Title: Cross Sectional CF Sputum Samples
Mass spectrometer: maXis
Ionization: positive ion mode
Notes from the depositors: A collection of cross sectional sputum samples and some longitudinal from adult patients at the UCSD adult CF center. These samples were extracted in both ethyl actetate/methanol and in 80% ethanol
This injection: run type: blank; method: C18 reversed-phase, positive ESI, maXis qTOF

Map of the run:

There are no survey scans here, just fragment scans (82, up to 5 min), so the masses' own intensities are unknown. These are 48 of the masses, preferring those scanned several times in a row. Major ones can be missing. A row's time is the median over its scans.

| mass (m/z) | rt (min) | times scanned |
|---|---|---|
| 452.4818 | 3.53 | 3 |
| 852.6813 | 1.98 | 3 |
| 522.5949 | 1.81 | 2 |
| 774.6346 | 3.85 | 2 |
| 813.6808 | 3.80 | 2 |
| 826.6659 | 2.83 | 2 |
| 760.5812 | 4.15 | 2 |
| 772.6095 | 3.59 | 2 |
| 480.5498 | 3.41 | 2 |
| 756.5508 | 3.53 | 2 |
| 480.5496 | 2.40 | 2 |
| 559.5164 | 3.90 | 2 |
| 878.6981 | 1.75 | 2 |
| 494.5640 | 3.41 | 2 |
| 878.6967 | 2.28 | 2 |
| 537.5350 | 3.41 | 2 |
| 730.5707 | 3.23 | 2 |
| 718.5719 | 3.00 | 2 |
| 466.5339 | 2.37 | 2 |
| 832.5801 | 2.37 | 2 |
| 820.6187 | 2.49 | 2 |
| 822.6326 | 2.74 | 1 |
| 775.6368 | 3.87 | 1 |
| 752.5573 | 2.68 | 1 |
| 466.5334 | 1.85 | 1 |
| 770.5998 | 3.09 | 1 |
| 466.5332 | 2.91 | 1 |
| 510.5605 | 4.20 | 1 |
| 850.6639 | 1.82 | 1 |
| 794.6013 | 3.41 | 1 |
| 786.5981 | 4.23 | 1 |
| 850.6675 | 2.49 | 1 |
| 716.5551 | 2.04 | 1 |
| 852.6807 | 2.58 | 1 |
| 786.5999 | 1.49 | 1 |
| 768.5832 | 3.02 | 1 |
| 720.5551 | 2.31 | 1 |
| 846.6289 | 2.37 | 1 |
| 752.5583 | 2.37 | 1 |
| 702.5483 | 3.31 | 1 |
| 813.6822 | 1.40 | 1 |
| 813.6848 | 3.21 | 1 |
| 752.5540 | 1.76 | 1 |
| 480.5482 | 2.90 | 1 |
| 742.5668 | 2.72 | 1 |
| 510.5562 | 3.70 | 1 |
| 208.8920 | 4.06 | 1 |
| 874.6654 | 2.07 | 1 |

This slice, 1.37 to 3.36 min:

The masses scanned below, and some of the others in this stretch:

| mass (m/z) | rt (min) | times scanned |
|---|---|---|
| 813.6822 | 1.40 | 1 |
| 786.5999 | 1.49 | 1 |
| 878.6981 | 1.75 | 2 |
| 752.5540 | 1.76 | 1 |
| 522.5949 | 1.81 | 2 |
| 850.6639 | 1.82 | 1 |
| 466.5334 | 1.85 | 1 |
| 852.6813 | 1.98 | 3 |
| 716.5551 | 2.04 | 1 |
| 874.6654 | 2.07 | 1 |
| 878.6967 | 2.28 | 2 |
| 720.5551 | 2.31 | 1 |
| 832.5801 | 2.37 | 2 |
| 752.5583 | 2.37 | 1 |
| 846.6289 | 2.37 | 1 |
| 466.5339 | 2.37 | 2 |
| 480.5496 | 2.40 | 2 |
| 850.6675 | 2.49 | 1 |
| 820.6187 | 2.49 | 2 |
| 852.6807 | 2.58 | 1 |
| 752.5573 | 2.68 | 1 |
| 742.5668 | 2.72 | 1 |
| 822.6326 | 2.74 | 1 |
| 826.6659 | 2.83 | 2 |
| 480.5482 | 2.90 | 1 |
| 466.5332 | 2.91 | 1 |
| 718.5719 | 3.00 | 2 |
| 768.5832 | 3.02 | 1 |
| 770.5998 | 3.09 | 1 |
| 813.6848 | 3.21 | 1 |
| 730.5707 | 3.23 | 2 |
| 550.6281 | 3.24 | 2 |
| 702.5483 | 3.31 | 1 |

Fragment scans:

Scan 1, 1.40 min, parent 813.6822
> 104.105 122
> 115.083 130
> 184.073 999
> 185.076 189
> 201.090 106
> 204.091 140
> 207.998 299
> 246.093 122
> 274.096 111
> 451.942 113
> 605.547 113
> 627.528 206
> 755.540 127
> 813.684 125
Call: Lipid: SM 42:2;O2 (C47H93N2O6P, [M+H]+).
Fragment ions:
- 201.090 C13H13O2+
- 813.684 precursor

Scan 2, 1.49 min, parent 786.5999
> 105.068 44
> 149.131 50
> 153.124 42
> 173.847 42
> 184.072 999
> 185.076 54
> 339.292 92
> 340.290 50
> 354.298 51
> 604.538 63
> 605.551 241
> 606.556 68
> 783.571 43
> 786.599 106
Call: Ion formula C44H85NO8P+; adduct and structure open. Likely class: Glycerophospholipids.
Fragment ions:
- 604.538 C35H75NO4P+
- 605.551 C39H73O4+
- 786.599 precursor

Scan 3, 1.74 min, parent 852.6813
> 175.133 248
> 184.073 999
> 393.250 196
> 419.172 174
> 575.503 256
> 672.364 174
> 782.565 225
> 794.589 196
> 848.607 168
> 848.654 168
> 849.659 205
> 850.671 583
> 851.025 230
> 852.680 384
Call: [M+H]+ of PC O-42:4, C50H94NO7P (rule-based lipid annotation).
Fragment ions:
- 175.133 C9H19O3+
- 575.503 C37H67O4+
- 852.680 precursor

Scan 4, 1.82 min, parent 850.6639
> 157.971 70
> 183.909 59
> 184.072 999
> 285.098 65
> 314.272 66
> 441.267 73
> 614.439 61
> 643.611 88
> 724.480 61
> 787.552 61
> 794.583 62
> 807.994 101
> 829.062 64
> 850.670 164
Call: [M+H]+ of PC O-42:5, C50H92NO7P (rule-based lipid annotation).

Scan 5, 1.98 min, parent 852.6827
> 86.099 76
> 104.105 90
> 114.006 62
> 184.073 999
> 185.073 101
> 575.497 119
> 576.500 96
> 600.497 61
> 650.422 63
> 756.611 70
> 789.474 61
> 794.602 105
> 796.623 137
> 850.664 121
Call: ether phosphatidylcholine; PC O-42:4; C50H94NO7P; [M+H]+.
Fragment ions:
- 576.500 C36H66NO4+
- 600.497 C38H66NO4+
- 794.602 C46H85NO7P+ (loss of C4H10)
- 796.623 C46H87NO7P+ (loss of C4H8)

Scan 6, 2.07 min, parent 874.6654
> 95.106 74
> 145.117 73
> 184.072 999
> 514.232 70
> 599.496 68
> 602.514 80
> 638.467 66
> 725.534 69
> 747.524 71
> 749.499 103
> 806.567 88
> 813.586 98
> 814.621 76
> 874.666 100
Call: This mass peaks at the same time as that of scan 3, and together they fit one molecule, C50H94NO7P, as [M+H]+ there and [M+Na]+ here. Going by this scan only: Likely the lipid PC O-44:7 (C52H92NO7P, [M+H]+).
Fragment ions:
- 602.514 C38H68NO4+
- 874.666 precursor

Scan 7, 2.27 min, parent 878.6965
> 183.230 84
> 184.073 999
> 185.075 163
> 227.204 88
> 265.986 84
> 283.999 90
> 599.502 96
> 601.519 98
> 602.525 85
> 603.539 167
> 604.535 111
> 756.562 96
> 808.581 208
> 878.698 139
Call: C52H97NO7P+; most likely C52H96NO7P as [M+H]+. No structure assigned.
Fragment ions:
- 599.502 C39H67O4+
- 601.519 C39H69O4+
- 602.525 C35H73NO4P+
- 878.698 precursor

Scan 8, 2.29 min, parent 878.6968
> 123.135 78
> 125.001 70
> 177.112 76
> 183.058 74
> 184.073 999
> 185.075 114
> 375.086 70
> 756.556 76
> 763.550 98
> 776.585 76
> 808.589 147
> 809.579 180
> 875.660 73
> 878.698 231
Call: Likely the lipid PC O-44:5 (C52H96NO7P, [M+H]+).
Fragment ions:
- 125.001 C2H6O4P+
- 878.698 precursor

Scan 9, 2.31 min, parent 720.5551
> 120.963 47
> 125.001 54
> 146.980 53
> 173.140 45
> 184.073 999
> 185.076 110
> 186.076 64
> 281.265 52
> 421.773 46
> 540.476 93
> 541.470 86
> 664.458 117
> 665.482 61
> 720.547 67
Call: Likely the lipid PC 31:0 (C39H78NO8P, [M+H]+).
Fragment ions:
- 125.001 C2H6O4P+
- 540.476 C36H62NO2+
- 720.547 precursor

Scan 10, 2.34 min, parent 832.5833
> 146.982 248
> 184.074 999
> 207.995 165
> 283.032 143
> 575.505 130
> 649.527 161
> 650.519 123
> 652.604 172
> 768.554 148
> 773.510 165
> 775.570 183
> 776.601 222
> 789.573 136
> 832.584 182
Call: Best ion formula, uncertain: C48H83NO8P+.
Fragment ions:
- 575.505 C37H67O4+
- 652.604 C44H78NO2+
- 768.554 C43H79NO8P+ (loss of C5H4)
- 773.510 C45H74O8P+ (loss of C3H9N)
- 832.584 precursor

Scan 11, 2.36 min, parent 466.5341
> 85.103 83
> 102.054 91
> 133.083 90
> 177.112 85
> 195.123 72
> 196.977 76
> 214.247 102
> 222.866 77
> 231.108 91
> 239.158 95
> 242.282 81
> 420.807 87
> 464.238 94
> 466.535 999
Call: Best ion formula, uncertain: C32H68N+.

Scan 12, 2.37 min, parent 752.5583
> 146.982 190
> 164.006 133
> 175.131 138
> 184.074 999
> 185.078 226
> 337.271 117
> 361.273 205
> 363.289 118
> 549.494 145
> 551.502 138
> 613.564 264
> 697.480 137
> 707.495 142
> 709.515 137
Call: Best ion formula, uncertain: C43H79NO7P+. Likely class: Glycerophospholipids.
Fragment ions:
- 337.271 C21H37O3+
- 361.273 C23H37O3+
- 363.289 C23H39O3+
- 551.502 C35H67O4+
- 709.515 C41H74O7P+ (loss of C2H5N)

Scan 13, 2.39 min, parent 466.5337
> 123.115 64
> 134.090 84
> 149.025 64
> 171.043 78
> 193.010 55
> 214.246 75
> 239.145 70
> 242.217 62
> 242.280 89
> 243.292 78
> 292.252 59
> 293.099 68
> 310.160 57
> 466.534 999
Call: Best ion formula, uncertain: C32H68N+.

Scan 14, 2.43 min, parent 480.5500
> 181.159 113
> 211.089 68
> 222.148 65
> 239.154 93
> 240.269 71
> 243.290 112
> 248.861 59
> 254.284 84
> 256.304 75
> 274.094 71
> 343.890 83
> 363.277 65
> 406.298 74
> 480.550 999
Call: Best ion formula, uncertain: C33H70N+.

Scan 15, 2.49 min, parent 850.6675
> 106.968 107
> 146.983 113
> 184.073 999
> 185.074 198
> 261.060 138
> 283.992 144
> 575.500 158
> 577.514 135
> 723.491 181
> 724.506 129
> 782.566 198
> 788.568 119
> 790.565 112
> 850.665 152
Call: Likely the lipid PC O-42:5 (C50H92NO7P, [M+H]+).

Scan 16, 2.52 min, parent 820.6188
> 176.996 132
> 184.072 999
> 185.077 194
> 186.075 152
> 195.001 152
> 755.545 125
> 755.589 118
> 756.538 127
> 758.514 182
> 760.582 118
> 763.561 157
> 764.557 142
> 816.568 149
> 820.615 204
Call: Lipid: PC O-40:6 (C48H86NO7P, [M+H]+). Only the total of carbons and double bonds is known.
Fragment ions:
- 176.996 C5H6O5P+
- 763.561 C45H80O7P+ (loss of C3H7N)
- 764.557 C44H79NO7P+ (loss of C4H8)
- 820.615 precursor

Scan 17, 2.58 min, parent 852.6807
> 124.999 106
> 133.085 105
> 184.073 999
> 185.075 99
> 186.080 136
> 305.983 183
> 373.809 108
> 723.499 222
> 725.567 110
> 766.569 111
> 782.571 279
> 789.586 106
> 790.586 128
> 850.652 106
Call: Best ion formula, uncertain: C50H95NO7P+.
Fragment ions:
- 124.999 C2H6O4P+
- 725.567 C42H80NO6P+•
- 766.569 C44H81NO7P+ (loss of C6H14)

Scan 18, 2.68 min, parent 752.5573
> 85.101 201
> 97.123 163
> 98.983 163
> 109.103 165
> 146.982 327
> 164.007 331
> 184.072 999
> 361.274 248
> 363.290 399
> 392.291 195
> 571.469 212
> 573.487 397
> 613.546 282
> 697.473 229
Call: Best ion formula, uncertain: C43H79NO7P+.
Fragment ions:
- 85.101 C6H13+
- 98.983 H4O4P+
- 361.274 C23H37O3+
- 363.290 C23H39O3+
- 392.291 C20H43NO4P+
- 571.469 C37H63O4+
- 573.487 C37H65O4+

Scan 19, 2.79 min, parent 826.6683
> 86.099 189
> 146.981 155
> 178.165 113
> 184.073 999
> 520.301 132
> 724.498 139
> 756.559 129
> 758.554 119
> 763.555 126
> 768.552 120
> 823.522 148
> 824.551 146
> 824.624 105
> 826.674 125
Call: Likely the lipid PC O-40:3 (C48H92NO7P, [M+H]+). Some main peaks are unassigned, so the spectrum may be mixed.

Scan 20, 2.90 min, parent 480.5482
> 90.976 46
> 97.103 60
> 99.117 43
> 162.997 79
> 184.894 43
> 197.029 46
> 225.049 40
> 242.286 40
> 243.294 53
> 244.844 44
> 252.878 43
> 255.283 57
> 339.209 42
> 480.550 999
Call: Best ion formula, uncertain: C33H70N+. This scan alone may not settle the call.

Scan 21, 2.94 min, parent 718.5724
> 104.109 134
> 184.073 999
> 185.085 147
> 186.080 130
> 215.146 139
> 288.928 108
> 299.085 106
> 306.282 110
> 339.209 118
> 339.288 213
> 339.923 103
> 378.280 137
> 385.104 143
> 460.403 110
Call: ether phosphatidylcholine; PC O-32:1; C40H80NO7P; [M+H]+.
Fragment ions:
- 185.085 C12H11NO+•
- 339.288 C21H39O3+
- 378.280 C26H36NO+

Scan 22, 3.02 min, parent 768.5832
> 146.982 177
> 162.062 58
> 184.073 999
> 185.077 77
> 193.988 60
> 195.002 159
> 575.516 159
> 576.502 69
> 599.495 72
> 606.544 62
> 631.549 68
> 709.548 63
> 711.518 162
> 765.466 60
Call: A weak lead: PC O-36:4, C44H82NO7P, [M+H]+. This scan alone may not settle the call.
Fragment ions:
- 606.544 C38H72NO4+
- 711.518 C40H74NO7P+•

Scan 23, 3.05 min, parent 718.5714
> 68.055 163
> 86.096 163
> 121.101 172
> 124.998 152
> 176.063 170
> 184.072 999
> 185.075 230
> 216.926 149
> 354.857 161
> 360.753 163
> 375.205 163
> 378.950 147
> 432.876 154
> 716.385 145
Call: Level 3: PC O-32:1 | C40H80NO7P | [M+H]+. Only the total of carbons and double bonds is known.
Fragment ions:
- 86.096 C5H12N+
- 121.101 C9H13+

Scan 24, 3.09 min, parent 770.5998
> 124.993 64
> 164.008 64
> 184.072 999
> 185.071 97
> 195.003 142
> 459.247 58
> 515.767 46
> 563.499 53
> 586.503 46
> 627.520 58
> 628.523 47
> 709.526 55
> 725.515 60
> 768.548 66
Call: A weak lead: PC O-36:3, C44H84NO7P, [M+H]+.
Fragment ions:
- 563.499 C36H67O4+

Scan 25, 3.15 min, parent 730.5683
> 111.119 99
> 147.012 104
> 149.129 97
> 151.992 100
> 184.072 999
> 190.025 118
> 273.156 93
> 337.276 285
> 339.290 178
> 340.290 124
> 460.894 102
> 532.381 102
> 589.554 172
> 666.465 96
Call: Best ion formula, uncertain: C41H81NO7P+. This scan alone may not settle the call.
Fragment ions:
- 339.290 C21H39O3+
- 589.554 C39H73O3+

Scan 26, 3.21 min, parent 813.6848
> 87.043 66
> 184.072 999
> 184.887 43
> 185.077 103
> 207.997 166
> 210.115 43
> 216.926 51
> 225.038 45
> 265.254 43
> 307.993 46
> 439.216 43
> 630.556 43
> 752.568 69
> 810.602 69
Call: C47H94N2O6P+; most likely C47H93N2O6P as [M+H]+. No structure assigned. Likely class: Sphingolipids.
Fragment ions:
- 87.043 C4H7O2+
- 265.254 C18H33O+
- 630.556 C37H77NO4P+

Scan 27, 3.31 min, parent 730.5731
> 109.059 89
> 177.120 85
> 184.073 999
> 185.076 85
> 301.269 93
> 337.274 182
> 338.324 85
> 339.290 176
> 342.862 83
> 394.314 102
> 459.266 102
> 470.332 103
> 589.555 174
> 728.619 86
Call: Best ion formula, uncertain: C41H81NO7P+. Likely class: Glycerophospholipids.
Fragment ions:
- 337.274 C21H37O3+
- 339.290 C21H39O3+
- 589.555 C39H73O3+

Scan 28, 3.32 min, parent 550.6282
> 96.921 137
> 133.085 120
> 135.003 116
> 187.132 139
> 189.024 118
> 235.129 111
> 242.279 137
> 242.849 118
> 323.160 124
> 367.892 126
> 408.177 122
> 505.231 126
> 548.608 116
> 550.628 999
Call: Best ion formula, uncertain: C38H80N+. Some main peaks are unassigned, so the spectrum may be mixed.

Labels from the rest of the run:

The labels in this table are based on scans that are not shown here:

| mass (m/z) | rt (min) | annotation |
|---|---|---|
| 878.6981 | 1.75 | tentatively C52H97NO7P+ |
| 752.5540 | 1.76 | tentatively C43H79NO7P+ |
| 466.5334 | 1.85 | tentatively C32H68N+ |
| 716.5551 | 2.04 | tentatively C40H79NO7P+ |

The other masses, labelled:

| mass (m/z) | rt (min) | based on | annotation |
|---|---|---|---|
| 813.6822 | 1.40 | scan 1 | SM 42:2;O2, C47H93N2O6P [M+H]+ |
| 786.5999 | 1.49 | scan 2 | C44H85NO8P+ |
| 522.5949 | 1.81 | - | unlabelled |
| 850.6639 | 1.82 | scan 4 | PC O-42:5, C50H92NO7P [M+H]+ |
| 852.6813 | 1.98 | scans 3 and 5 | PC O-42:4, C50H94NO7P [M+H]+ |
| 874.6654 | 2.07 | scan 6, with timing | likely PC O-44:7, C52H92NO7P [M+H]+, though it may just be [M+Na]+ of the molecule that gives 852.6813 (PC O-42:4) |
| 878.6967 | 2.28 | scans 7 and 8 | likely PC O-44:5, C52H96NO7P [M+H]+ |
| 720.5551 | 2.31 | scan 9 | likely PC 31:0, C39H78NO8P [M+H]+ |
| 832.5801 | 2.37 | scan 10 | tentatively C48H83NO8P+ |
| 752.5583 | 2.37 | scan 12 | tentatively C43H79NO7P+ |
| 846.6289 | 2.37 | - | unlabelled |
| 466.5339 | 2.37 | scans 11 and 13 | tentatively C32H68N+ |
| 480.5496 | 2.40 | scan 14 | tentatively C33H70N+ |
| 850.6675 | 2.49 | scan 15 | likely PC O-42:5, C50H92NO7P [M+H]+ |
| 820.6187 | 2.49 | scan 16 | PC O-40:6, C48H86NO7P [M+H]+ |
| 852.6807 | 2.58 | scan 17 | tentatively C50H95NO7P+ |
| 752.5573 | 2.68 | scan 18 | tentatively C43H79NO7P+ |
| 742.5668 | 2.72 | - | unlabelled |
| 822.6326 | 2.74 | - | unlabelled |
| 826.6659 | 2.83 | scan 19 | likely PC O-40:3, C48H92NO7P [M+H]+ (the spectrum may be mixed) |
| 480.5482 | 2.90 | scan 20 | tentatively C33H70N+ |
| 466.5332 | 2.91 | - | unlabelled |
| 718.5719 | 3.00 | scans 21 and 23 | PC O-32:1, C40H80NO7P [M+H]+ |
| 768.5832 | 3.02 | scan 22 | tentatively PC O-36:4, C44H82NO7P [M+H]+ |
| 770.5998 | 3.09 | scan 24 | tentatively PC O-36:3, C44H84NO7P [M+H]+ |
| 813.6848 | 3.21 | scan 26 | probably C47H93N2O6P [M+H]+ |
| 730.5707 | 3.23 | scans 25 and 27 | tentatively C41H81NO7P+ |
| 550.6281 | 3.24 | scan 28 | tentatively C38H80N+ (the spectrum may be mixed) |
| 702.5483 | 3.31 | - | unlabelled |